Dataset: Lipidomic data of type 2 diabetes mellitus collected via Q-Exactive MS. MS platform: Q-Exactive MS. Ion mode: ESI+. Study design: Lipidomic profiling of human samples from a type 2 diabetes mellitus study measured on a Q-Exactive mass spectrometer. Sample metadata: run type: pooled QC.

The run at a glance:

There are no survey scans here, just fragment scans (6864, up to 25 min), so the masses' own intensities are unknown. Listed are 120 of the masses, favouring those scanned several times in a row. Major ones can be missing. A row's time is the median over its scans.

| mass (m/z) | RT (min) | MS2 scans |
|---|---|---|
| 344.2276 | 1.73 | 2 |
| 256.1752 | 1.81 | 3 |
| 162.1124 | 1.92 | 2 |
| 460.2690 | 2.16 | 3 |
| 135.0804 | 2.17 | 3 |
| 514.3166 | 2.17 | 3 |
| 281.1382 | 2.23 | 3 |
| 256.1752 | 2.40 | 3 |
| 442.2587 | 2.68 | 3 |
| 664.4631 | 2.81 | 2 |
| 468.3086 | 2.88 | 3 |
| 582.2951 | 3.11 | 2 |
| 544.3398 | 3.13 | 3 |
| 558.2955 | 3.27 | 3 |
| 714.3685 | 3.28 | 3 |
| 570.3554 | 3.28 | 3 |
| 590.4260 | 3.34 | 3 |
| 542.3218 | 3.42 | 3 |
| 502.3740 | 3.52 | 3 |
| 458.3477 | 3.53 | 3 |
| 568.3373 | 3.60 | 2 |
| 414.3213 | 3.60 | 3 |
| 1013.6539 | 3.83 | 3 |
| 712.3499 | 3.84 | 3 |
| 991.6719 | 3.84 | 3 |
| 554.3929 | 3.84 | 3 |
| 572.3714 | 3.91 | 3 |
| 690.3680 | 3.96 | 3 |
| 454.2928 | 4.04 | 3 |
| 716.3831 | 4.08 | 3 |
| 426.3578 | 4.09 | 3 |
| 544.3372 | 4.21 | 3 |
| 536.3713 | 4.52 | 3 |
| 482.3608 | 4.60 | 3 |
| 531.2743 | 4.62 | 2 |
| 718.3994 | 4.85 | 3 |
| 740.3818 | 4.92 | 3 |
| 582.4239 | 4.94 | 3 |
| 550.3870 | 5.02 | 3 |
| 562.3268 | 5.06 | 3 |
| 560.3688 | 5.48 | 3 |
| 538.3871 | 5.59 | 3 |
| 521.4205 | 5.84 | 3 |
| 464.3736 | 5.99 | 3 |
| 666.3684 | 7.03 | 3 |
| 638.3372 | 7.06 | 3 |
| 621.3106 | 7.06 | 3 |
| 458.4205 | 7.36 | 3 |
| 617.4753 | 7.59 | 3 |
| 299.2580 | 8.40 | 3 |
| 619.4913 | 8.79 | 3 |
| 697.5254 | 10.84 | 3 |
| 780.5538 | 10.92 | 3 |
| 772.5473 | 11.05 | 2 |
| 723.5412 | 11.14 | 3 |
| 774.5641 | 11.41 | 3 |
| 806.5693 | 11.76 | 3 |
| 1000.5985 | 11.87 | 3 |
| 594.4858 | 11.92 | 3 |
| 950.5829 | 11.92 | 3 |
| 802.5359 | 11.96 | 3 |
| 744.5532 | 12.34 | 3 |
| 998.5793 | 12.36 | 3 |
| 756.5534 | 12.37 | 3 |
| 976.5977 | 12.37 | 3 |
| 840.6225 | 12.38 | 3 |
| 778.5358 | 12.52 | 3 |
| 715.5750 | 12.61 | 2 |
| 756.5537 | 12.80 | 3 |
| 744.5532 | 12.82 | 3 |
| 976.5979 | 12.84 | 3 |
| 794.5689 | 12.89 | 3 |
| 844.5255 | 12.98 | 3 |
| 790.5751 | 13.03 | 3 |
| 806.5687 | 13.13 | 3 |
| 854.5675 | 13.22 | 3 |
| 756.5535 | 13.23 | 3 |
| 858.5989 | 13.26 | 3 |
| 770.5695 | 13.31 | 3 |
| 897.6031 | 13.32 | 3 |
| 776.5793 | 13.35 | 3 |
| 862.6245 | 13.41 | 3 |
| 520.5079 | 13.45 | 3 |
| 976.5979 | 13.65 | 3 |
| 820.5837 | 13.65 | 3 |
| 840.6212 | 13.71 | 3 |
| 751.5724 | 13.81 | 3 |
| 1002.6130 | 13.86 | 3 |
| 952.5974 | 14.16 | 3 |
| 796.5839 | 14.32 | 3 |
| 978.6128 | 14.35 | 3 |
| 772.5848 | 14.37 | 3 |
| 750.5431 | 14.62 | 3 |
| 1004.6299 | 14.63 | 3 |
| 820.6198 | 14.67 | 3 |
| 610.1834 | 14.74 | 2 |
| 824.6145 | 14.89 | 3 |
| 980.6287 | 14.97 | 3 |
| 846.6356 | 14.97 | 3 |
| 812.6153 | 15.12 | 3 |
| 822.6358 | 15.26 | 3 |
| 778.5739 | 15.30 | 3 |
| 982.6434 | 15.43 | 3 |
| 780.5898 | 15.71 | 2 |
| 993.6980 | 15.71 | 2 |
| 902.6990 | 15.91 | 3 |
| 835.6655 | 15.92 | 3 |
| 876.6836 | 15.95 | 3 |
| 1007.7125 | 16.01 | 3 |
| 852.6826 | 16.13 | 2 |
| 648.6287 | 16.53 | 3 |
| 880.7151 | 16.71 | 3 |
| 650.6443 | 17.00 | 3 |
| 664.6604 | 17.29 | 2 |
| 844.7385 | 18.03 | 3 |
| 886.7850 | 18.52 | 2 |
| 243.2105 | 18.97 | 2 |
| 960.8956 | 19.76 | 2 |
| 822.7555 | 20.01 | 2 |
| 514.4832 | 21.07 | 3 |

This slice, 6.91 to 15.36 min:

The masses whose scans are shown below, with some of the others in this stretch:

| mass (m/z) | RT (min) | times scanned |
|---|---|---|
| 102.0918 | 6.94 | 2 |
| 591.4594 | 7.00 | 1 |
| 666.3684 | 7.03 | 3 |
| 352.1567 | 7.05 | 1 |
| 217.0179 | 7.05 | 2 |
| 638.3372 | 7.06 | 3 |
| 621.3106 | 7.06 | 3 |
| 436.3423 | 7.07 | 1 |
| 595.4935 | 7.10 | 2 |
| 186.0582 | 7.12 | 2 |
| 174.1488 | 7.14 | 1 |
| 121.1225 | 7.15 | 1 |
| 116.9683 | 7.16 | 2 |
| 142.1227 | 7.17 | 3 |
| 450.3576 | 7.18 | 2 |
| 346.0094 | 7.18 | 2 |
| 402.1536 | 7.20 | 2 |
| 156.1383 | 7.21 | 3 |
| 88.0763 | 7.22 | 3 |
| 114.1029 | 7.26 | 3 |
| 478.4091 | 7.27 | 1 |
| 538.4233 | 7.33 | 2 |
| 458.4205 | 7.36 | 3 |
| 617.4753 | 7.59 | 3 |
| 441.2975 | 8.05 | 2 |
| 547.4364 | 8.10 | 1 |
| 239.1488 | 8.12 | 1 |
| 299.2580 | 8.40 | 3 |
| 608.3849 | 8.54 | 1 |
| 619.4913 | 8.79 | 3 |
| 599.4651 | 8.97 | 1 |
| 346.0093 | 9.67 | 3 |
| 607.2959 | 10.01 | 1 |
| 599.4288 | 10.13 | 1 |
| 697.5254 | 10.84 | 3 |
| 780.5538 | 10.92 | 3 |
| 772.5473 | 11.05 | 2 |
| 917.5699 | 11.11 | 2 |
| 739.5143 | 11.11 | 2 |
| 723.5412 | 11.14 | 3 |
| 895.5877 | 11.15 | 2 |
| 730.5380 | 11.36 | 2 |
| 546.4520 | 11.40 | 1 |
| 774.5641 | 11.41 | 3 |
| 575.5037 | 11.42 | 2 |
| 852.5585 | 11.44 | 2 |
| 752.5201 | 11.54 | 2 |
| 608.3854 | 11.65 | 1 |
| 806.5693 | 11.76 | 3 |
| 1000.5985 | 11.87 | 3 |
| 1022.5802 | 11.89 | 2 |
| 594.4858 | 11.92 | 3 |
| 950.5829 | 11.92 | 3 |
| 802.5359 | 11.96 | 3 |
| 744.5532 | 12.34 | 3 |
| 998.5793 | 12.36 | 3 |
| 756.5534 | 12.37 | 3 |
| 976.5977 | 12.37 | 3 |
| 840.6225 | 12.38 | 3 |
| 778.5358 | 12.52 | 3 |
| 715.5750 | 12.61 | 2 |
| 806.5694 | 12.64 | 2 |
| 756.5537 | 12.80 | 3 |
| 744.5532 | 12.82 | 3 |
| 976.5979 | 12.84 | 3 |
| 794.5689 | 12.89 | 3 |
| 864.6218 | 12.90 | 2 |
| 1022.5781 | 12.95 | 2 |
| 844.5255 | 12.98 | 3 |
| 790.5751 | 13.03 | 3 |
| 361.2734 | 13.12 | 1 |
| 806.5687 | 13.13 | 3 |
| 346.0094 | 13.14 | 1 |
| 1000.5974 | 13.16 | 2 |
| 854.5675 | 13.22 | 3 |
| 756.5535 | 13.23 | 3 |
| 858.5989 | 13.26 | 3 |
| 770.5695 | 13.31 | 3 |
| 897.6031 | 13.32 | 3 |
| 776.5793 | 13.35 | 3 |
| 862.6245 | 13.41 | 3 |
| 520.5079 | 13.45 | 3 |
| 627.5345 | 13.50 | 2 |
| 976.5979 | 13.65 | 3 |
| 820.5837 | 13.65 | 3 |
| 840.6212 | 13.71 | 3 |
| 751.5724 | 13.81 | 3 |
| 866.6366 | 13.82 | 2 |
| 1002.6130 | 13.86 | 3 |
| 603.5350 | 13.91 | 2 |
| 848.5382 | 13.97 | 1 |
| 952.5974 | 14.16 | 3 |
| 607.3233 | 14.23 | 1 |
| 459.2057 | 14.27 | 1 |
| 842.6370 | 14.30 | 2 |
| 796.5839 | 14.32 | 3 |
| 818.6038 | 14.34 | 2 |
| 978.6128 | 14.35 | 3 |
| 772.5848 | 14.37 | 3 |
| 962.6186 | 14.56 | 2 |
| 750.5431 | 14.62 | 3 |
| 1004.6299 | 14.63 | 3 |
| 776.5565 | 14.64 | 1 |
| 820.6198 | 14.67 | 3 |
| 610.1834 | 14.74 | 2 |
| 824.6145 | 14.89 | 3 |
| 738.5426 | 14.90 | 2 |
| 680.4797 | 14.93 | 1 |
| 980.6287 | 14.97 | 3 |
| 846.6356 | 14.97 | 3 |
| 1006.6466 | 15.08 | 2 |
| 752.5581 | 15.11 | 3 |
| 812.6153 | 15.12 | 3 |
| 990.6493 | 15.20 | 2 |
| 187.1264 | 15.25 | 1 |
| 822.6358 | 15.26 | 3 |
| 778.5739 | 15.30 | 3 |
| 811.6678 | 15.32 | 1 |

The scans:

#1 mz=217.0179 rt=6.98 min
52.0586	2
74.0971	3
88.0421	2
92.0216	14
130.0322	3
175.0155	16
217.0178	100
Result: Reads as inorganic or metal-containing ion. This scan alone may not settle the call. (p = 0.78)

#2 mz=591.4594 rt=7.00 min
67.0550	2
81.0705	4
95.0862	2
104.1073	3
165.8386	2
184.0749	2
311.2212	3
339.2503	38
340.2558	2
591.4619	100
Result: Small ions: 104.1073 C5H14NO+, 95.0862 C7H11+, 81.0705 C6H9+.

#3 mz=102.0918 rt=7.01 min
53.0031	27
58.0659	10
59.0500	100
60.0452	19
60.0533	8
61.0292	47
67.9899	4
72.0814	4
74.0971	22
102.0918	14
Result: Best ion formula, uncertain: C5H12NO+. (p = 0.90).
Peak assignments:
  58.0659 = C3H8N+ (C2H4O lost)
  59.0500 = C3H7O+ (C2H5N lost)
  60.0452 = C2H6NO+ (C3H6 lost)
  72.0814 = C4H10N+ (CH2O lost)
  74.0971 = C4H12N+ (CO lost)
  102.0918 = C5H12NO+ precursor

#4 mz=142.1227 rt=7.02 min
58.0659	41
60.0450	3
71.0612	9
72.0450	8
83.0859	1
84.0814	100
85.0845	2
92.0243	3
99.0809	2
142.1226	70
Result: Ion C8H16NO+, likely [M+H]+ of C8H15NO; structure open. (p = 0.72).
Peak assignments:
  58.0659 = C3H8N+ (C5H8O lost)
  72.0450 = C3H6NO+ (C5H10 lost)
  84.0814 = C5H10N+ (C3H6O lost)
  142.1226 = C8H16NO+ precursor

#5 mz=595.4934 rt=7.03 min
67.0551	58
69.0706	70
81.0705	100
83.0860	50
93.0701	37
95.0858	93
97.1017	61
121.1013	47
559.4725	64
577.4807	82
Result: Ion C36H67O6+, likely [M+H]+ of C36H66O6; structure open. (p = 0.86).
Peak assignments:
  67.0551 = C5H7+
  69.0706 = C5H9+
  81.0705 = C6H9+
  83.0860 = C6H11+
  93.0701 = C7H9+
  95.0858 = C7H11+
  97.1017 = C7H13+
  121.1013 = C9H13+
  559.4725 = C36H63O4+ (2 H2O lost)

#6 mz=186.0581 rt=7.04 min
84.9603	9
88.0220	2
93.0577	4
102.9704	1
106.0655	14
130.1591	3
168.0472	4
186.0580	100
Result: Best ion formula, uncertain: C8H12NO2S+. (p = 0.62).
Peak assignments:
  88.0220 = C3H6NS+ (C5H6O2 lost)
  93.0577 = C6H7N+•
  106.0655 = C7H8N+ (CH4O2S lost)
  186.0580 = C8H12NO2S+ precursor

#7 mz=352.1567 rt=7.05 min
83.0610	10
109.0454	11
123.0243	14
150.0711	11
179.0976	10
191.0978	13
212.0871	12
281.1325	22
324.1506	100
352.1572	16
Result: Small ions: 83.0610 C4H7N2+.

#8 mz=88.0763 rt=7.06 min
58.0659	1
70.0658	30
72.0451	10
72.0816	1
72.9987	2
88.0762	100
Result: Ion C4H10NO+, likely [M+H]+ of C4H9NO; structure open. (p = 0.83).
Peak assignments:
  70.0658 = C4H8N+ (H2O lost)
  72.0451 = C3H6NO+ (CH4 lost)
  88.0762 = C4H10NO+ precursor

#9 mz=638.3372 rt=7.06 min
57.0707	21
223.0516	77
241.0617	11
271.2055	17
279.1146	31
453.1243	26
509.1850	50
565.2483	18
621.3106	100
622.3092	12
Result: Tentatively CC(C)(C)c1ccc(OP2OCC3(CO2)COP(=O)(Oc2ccc(C(C)(C)C)cc2C(C)(C)C)OC3)c(C(C)(C)C)c1 (C33H50O7P2, [M+NH4]+). (p = 0.55).
Ranked candidates for C33H50O7P2 [M+NH4]+:
  CC(C)(C)c1ccc(OP2OCC3(CO2)COP(=O)(Oc2ccc(C(C)(C)C)cc2C(C)(C)C)OC3)c(C(C)(C)C)c1 0.55
  other 0.45
Peak assignments:
  57.0707 = C4H9+
  279.1146 = C15H20O3P+
  453.1243 = C21H27O7P2+ (C12H27N lost)
  565.2483 = C29H43O7P2+ (C4H11N lost)
  621.3106 = C33H51O7P2+ (NH3 lost)
  622.3092 = C32H50NO7P2+ (CH4 lost)

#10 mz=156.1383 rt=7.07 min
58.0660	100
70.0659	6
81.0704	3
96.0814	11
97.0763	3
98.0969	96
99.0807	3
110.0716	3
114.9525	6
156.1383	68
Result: Tentatively Triacetonamine, CC1(C)CC(=O)CC(C)(C)N1 (C9H17NO, [M+H]+). (p = 0.66).
Ranked candidates for C9H17NO [M+H]+:
  Triacetonamine, CC1(C)CC(=O)CC(C)(C)N1 0.66
  other 0.34
Peak assignments:
  58.0660 = C3H8N+ (C6H10O lost)
  70.0659 = C4H8N+ (C5H10O lost)
  96.0814 = C6H10N+ (C3H8O lost)
  98.0969 = C6H12N+ (C3H6O lost)
  156.1383 = C9H18NO+ precursor

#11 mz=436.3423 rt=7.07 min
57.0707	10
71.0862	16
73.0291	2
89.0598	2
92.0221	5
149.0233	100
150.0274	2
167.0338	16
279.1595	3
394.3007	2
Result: Ion C26H46NO4+, likely [M+NH4]+ of C26H42O4; structure open. (p = 0.92). Class: Benzene and substituted derivatives.
Ranked candidates for C26H42O4 [M+NH4]+:
  Dinonyl phthalate, CCCCCCCCCOC(=O)c1ccccc1C(=O)OCCCCCCCCC 0.11
  Octyl decyl phthalate, CCCCCCCCCCOC(=O)c1ccccc1C(=O)OCCCCCCCC 0.05
  1-O-heptyl 2-O-undecyl benzene-1,2-dicarboxylate, CCCCCCCCCCCOC(=O)c1ccccc1C(=O)OCCCCCCC 0.04
  bis(2-ethylheptyl) benzene-1,2-dicarboxylate, CCCCCC(CC)COC(=O)c1ccccc1C(=O)OCC(CC)CCCCC 0.03
  other 0.77
Peak assignments:
  57.0707 = C4H9+
  71.0862 = C5H11+
  149.0233 = C8H5O3+
  167.0338 = C8H7O4+

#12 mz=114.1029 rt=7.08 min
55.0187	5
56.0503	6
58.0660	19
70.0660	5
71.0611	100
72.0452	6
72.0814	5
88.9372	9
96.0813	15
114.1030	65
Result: Ion C5H12N3+, likely [M+H]+ of C5H11N3; structure open. (p = 0.73).
Peak assignments:
  56.0503 = C3H6N+ (C2H6N2 lost)
  58.0660 = C3H8N+ (C2H4N2 lost)
  70.0660 = C4H8N+ (CH4N2 lost)
  71.0611 = C3H7N2+ (C2H5N lost)
  72.0814 = C4H10N+ (CH2N2 lost)
  114.1030 = C5H12N3+ precursor

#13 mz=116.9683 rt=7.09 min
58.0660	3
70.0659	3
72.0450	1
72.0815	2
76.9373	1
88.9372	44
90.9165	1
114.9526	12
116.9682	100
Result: Reads as inorganic or metal-containing ion. (p = 0.80)

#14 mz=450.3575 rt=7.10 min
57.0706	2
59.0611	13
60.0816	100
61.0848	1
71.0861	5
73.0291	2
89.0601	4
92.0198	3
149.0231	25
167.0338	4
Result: Best ion formula, uncertain: C27H48NO4+. This ion alone may not settle the call. (p = 0.75).
Peak assignments:
  71.0861 = C5H11+
  149.0231 = C8H5O3+
  167.0338 = C8H7O4+

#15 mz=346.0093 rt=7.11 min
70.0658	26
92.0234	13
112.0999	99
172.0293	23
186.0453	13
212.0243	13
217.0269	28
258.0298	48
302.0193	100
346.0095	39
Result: Small ions: 70.0658 C4H8N+. Possible markers: 70.0658 (proline immonium).

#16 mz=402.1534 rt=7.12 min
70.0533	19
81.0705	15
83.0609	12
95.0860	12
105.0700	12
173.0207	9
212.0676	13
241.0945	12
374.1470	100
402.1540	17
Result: Small ions: 105.0700 C8H9+, 95.0860 C7H11+, 83.0609 C4H7N2+, 81.0705 C6H9+.

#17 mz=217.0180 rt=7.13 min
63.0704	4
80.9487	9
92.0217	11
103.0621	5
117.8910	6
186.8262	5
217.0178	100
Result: Reads as inorganic or metal-containing ion. This scan alone may not settle the call. (p = 0.78)

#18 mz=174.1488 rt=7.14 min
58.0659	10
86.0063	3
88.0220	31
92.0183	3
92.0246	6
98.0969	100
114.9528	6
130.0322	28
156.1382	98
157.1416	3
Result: Ion formula C9H20NO2+; adduct and structure open. (p = 1.00).
Peak assignments:
  58.0659 = C3H8N+ (C6H12O2 lost)
  98.0969 = C6H12N+ (C3H8O2 lost)
  156.1382 = C9H18NO+ (H2O lost)

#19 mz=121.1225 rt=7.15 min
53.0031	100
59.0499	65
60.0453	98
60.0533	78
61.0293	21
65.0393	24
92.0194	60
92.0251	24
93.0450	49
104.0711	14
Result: No confident match or formula.

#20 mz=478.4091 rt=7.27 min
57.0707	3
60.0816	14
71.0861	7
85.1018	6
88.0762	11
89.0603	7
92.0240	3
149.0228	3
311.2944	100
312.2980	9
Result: Ion C26H56NO6+, likely [M+NH4]+ of C26H52O6; structure open. Much of the strong signal is not assigned to this ion.

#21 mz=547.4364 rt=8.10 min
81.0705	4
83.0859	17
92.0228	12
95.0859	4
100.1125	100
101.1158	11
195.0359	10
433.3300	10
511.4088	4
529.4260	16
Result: Small ions: 100.1125 C6H14N+, 83.0859 C6H11+.

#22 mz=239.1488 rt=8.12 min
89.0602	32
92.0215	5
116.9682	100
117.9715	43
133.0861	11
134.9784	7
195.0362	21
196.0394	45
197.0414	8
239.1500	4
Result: Small ions: 133.0861 C6H13O3+, 89.0602 C4H9O2+. Possible markers: 89.0602 (polyethylene glycol unit).

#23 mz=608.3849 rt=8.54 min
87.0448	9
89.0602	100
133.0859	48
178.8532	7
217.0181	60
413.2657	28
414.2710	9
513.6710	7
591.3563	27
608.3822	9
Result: [M+NH4]+ of C26H54O14; probably HO-PEG13-OH, OCCOCCOCCOCCOCCOCCOCCOCCOCCOCCOCCOCCOCCO or a near isomer. (p = 0.84). Class: Organooxygen compounds.
Ranked candidates for C26H54O14 [M+NH4]+:
  HO-PEG13-OH, OCCOCCOCCOCCOCCOCCOCCOCCOCCOCCOCCOCCOCCO 0.45
  other 0.55
Peak assignments:
  87.0448 = C4H7O2+
  89.0602 = C4H9O2+
  133.0859 = C6H13O3+
  608.3822 = C26H58NO14+ precursor

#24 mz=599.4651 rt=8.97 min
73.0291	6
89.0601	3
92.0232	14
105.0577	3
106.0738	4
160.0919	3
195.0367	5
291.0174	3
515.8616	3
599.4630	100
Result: Small ions: 89.0601 C4H9O2+, 73.0291 C3H5O2+. Possible markers: 89.0601 (polyethylene glycol unit).

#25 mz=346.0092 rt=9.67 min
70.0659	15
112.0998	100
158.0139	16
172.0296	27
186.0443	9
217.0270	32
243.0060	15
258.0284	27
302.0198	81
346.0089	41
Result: Precursor loses CO2 to 302.0198.

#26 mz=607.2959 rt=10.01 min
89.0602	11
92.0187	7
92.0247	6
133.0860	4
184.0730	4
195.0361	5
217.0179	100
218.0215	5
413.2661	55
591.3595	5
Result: Small ions: 92.0247 C4H2N3+, 89.0602 C4H9O2+.

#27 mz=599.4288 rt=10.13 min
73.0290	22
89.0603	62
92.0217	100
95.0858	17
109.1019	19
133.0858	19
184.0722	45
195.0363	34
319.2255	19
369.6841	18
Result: Small ions: 133.0858 C6H13O3+, 109.1019 C8H13+, 95.0858 C7H11+, 89.0603 C4H9O2+, 73.0290 C3H5O2+. Possible markers: 133.0858 (polyethylene glycol unit), 89.0603 (polyethylene glycol unit).

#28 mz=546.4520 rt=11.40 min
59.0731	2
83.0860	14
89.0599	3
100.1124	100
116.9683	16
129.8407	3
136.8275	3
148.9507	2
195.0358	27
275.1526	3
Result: Small ions: 100.1124 C6H14N+, 83.0860 C6H11+. Candidate ion formulas, none certain: C34H60NO4+, score 0.47.

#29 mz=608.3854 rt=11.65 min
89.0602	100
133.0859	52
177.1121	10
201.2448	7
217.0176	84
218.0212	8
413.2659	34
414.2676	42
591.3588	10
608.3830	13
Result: [M+NH4]+ of C26H54O14; probably HO-PEG13-OH, OCCOCCOCCOCCOCCOCCOCCOCCOCCOCCOCCOCCOCCO or a near isomer. (p = 0.85). Class: Organooxygen compounds.
Ranked candidates for C26H54O14 [M+NH4]+:
  HO-PEG13-OH, OCCOCCOCCOCCOCCOCCOCCOCCOCCOCCOCCOCCOCCO 0.36
  other 0.64
Peak assignments:
  89.0602 = C4H9O2+
  133.0859 = C6H13O3+
  177.1121 = C8H17O4+
  591.3588 = C26H55O14+ (NH3 lost)
  608.3830 = C26H58NO14+ precursor

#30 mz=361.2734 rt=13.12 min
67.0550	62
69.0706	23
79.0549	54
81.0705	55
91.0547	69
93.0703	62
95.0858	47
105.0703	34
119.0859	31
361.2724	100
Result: Small ions: 119.0859 C9H11+, 105.0703 C8H9+, 95.0858 C7H11+, 93.0703 C7H9+, 91.0547 C7H7+, 81.0705 C6H9+, 79.0549 C6H7+, 69.0706 C5H9+, 67.0550 C5H7+. Possible markers: 91.0547 (benzyl or tropylium).

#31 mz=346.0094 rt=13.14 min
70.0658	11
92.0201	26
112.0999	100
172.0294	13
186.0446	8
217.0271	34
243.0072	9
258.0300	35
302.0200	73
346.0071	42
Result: Precursor loses CO2 to 302.0200. Small ions: 70.0658 C4H8N+.

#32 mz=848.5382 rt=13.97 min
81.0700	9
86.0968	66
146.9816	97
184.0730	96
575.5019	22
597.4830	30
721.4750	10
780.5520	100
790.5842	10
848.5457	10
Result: Small ions: 86.0968 C5H12N+, 81.0700 C6H9+.

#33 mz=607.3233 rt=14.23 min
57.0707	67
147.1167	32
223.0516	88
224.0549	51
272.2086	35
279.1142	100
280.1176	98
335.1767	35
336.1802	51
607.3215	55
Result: Best ion formula, uncertain: C33H51O6P2+. What was isolated is the M+2 isotope of that ion.

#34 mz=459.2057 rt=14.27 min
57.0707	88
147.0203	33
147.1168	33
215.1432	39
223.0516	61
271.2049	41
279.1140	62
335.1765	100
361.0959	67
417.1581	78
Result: Best ion formula, uncertain: C22H37O6P2+.

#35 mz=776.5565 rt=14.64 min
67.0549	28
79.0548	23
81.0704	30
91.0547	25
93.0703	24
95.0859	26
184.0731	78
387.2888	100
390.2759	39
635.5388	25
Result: Ion formula C45H79NO7P+; adduct and structure open. (p = 0.95). Class: Glycerophospholipids.
Peak assignments:
  67.0549 = C5H7+
  79.0548 = C6H7+
  81.0704 = C6H9+
  91.0547 = C7H7+
  93.0703 = C7H9+
  95.0859 = C7H11+
  184.0731 = C5H15NO4P+

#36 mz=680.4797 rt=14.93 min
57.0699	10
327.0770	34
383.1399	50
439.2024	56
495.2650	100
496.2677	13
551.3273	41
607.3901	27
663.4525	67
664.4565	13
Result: Best ion formula, uncertain: C42H67NO4P+. This ion alone may not settle the call.

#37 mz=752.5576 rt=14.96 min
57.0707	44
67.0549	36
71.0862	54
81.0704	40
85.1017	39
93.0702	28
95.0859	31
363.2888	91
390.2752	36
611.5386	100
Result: Best ion formula, uncertain: C43H79NO7P+. (p = 0.78). Class: Glycerophospholipids. This scan alone may not settle the call.
Peak assignments:
  57.0707 = C4H9+
  67.0549 = C5H7+
  71.0862 = C5H11+
  81.0704 = C6H9+
  85.1017 = C6H13+
  93.0702 = C7H9+
  95.0859 = C7H11+

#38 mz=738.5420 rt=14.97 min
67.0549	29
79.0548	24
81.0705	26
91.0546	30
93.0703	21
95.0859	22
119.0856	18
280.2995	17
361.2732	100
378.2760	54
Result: Ion formula C42H77NO7P+; adduct and structure open. (p = 1.00). Class: Glycerophospholipids.
Peak assignments:
  67.0549 = C5H7+
  79.0548 = C6H7+
  81.0705 = C6H9+
  91.0546 = C7H7+
  93.0703 = C7H9+
  95.0859 = C7H11+
  119.0856 = C9H11+

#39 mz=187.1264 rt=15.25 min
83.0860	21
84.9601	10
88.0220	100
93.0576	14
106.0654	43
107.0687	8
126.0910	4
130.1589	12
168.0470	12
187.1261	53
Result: [M+H]+ of C9H18N2S; a weak lead is 3-cyclohexyl-1,1-dimethylthiourea, CN(C)C(=S)NC1CCCCC1 or something close to it. (p = 0.52).
Ranked candidates for C9H18N2S [M+H]+:
  3-cyclohexyl-1,1-dimethylthiourea, CN(C)C(=S)NC1CCCCC1 0.36
  other 0.64
Peak assignments:
  83.0860 = C6H11+ (C3H8N2S lost)
  88.0220 = C3H6NS+ (C6H13N lost)
  93.0576 = C6H7N+•
  187.1261 = C9H19N2S+ precursor

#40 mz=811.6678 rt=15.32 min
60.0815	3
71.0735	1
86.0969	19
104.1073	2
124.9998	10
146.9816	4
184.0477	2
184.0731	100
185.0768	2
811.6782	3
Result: Likely the lipid SM 42:3;O2 (C47H91N2O6P, [M+H]+). (p = 0.78).
Peak assignments:
  86.0969 = C5H12N+
  124.9998 = C2H6O4P+
  184.0731 = C5H15NO4P+
  811.6782 = C47H92N2O6P+ precursor

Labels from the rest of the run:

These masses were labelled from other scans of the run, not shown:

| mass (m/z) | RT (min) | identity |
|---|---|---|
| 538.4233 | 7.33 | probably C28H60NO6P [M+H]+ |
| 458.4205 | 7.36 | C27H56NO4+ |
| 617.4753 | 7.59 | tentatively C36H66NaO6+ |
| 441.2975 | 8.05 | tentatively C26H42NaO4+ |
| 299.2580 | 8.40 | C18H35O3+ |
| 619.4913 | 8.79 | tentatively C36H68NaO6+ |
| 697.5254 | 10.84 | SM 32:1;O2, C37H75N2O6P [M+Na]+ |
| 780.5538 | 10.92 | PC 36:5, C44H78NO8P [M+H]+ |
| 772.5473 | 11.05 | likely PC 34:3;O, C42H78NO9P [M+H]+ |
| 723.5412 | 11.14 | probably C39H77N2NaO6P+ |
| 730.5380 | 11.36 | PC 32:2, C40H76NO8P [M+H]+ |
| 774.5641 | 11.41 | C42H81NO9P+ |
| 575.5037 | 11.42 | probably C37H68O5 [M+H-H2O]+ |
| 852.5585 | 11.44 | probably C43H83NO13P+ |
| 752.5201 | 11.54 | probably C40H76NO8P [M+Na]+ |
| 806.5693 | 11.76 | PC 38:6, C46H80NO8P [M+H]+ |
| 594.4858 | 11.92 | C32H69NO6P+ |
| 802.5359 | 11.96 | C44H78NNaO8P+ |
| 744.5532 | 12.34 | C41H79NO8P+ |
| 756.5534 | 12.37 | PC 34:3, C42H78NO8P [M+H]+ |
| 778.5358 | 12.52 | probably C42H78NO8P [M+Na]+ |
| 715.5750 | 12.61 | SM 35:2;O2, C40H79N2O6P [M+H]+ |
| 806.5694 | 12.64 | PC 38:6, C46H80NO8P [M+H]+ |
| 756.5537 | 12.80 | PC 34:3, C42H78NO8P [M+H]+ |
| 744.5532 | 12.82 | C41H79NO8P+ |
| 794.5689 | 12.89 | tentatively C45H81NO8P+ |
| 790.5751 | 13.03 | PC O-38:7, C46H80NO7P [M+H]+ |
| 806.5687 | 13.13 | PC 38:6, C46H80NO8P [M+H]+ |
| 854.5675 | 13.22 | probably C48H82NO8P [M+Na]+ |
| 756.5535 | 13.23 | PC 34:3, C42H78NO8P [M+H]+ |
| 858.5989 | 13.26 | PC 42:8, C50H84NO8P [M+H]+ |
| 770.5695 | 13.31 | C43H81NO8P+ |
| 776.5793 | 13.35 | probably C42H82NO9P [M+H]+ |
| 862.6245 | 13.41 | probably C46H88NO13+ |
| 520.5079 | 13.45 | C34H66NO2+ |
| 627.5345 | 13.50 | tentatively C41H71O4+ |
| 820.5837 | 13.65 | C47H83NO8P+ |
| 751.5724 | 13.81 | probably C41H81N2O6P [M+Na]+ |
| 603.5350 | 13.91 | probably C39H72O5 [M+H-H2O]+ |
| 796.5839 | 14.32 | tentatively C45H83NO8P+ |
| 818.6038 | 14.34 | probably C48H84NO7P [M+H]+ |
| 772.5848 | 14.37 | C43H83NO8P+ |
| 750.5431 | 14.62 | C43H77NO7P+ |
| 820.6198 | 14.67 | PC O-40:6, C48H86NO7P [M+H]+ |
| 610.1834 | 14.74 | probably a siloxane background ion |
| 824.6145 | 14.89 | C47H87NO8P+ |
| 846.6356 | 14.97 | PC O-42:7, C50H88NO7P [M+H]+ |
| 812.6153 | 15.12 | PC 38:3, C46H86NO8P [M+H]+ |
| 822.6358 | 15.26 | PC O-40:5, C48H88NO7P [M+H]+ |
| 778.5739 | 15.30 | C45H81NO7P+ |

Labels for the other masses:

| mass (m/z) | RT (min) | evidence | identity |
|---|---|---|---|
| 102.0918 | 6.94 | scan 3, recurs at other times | tentatively C5H12NO+ (perhaps background, or a peak's tail) |
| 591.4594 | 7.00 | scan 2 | unlabelled |
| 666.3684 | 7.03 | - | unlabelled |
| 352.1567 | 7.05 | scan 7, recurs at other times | unlabelled (perhaps background, or a peak's tail) |
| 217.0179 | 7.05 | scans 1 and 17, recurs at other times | probably an inorganic or metal-containing ion (perhaps background, or a peak's tail) |
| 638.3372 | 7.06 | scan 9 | tentatively CC(C)(C)c1ccc(OP2OCC3(CO2)COP(=O)(Oc2ccc(C(C)(C)C)cc2C(C)(C)C)OC3)c(C(C)(C)C)c1, C33H50O7P2 [M+NH4]+, usually a lab contaminant |
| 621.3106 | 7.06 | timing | probably [M+H]+ of the molecule that gives 638.3372 (C33H50O7P2), usually a lab contaminant |
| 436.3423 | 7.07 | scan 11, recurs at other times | probably C26H42O4 [M+NH4]+ (perhaps background, or a peak's tail) |
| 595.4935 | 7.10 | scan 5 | probably C36H66O6 [M+H]+ |
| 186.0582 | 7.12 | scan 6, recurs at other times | tentatively C8H12NO2S+ (perhaps background, or a peak's tail) |
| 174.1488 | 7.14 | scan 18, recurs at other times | C9H20NO2+ (perhaps background, or a peak's tail) |
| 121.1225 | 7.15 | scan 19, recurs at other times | unlabelled (perhaps background, or a peak's tail) |
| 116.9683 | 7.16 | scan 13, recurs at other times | probably an inorganic or metal-containing ion (perhaps background, or a peak's tail) |
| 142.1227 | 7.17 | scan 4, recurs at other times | probably C8H15NO [M+H]+ (perhaps background, or a peak's tail) |
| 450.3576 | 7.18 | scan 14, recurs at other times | tentatively C27H48NO4+ (perhaps background, or a peak's tail) |
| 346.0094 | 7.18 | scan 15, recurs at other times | unlabelled (perhaps background, or a peak's tail) |
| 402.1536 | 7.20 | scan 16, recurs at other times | unlabelled (perhaps background, or a peak's tail) |
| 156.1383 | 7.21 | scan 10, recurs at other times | tentatively Triacetonamine, C9H17NO [M+H]+, usually a lab contaminant (perhaps background, or a peak's tail) |
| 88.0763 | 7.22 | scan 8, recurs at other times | probably C4H9NO [M+H]+ (perhaps background, or a peak's tail) |
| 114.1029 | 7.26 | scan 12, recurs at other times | probably C5H11N3 [M+H]+ (perhaps background, or a peak's tail) |
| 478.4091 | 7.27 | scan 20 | probably C26H52O6 [M+NH4]+ (the spectrum may be mixed) |
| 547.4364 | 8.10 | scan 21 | unlabelled |
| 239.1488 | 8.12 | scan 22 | unlabelled |
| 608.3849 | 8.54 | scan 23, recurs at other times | likely HO-PEG13-OH or an isomer, C26H54O14 [M+NH4]+, usually a lab contaminant (perhaps background, or a peak's tail) |
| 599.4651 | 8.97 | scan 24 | unlabelled |
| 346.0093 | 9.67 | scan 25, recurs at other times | unlabelled (perhaps background, or a peak's tail) |
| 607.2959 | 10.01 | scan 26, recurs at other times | unlabelled (perhaps background, or a peak's tail) |
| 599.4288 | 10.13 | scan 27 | unlabelled |
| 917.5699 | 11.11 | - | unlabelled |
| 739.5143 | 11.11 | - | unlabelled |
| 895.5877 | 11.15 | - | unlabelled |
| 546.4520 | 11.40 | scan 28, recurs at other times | unlabelled (perhaps background, or a peak's tail) |
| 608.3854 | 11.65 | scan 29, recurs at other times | likely HO-PEG13-OH or an isomer, C26H54O14 [M+NH4]+, usually a lab contaminant (perhaps background, or a peak's tail) |
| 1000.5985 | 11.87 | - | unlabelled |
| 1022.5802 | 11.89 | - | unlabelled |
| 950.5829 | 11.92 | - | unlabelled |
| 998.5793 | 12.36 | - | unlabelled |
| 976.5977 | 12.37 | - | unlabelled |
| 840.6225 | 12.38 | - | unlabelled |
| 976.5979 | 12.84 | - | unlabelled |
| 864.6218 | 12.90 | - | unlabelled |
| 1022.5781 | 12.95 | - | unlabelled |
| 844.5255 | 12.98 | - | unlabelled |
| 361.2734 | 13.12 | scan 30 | unlabelled |
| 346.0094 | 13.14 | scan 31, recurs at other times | unlabelled (perhaps background, or a peak's tail) |
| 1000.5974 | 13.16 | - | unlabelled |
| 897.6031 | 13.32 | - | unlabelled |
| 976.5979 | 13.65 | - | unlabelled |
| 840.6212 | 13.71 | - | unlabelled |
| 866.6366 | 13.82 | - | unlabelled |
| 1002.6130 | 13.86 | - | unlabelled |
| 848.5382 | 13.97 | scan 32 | unlabelled |
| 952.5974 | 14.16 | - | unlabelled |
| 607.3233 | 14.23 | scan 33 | perhaps an isotope peak of C33H51O6P2+ |
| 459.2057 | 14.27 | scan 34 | tentatively C22H37O6P2+ |
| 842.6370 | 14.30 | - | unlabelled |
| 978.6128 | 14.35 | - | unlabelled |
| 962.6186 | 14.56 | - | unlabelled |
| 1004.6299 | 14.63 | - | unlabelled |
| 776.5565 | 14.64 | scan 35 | C45H79NO7P+ |
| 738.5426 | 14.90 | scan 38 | C42H77NO7P+ |
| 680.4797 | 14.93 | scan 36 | tentatively C42H67NO4P+ |
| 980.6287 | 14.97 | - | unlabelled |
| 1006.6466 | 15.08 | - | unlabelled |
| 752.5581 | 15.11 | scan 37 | tentatively C43H79NO7P+ |
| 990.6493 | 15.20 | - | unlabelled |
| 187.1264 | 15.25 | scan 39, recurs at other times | tentatively 3-cyclohexyl-1,1-dimethylthiourea or an isomer, C9H18N2S [M+H]+ (perhaps background, or a peak's tail) |
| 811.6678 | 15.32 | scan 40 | likely SM 42:3;O2, C47H91N2O6P [M+H]+ |

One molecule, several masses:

- At 7.06 min, 2 masses probably come from one molecule, tentatively CC(C)(C)c1ccc(OP2OCC3(CO2)COP(=O)(Oc2ccc(C(C)(C)C)cc2C(C)(C)C)OC3)c(C(C)(C)C)c1 (C33H50O7P2), usually a lab contaminant: 638.3372 [M+NH4]+ and 621.3106 [M+H]+.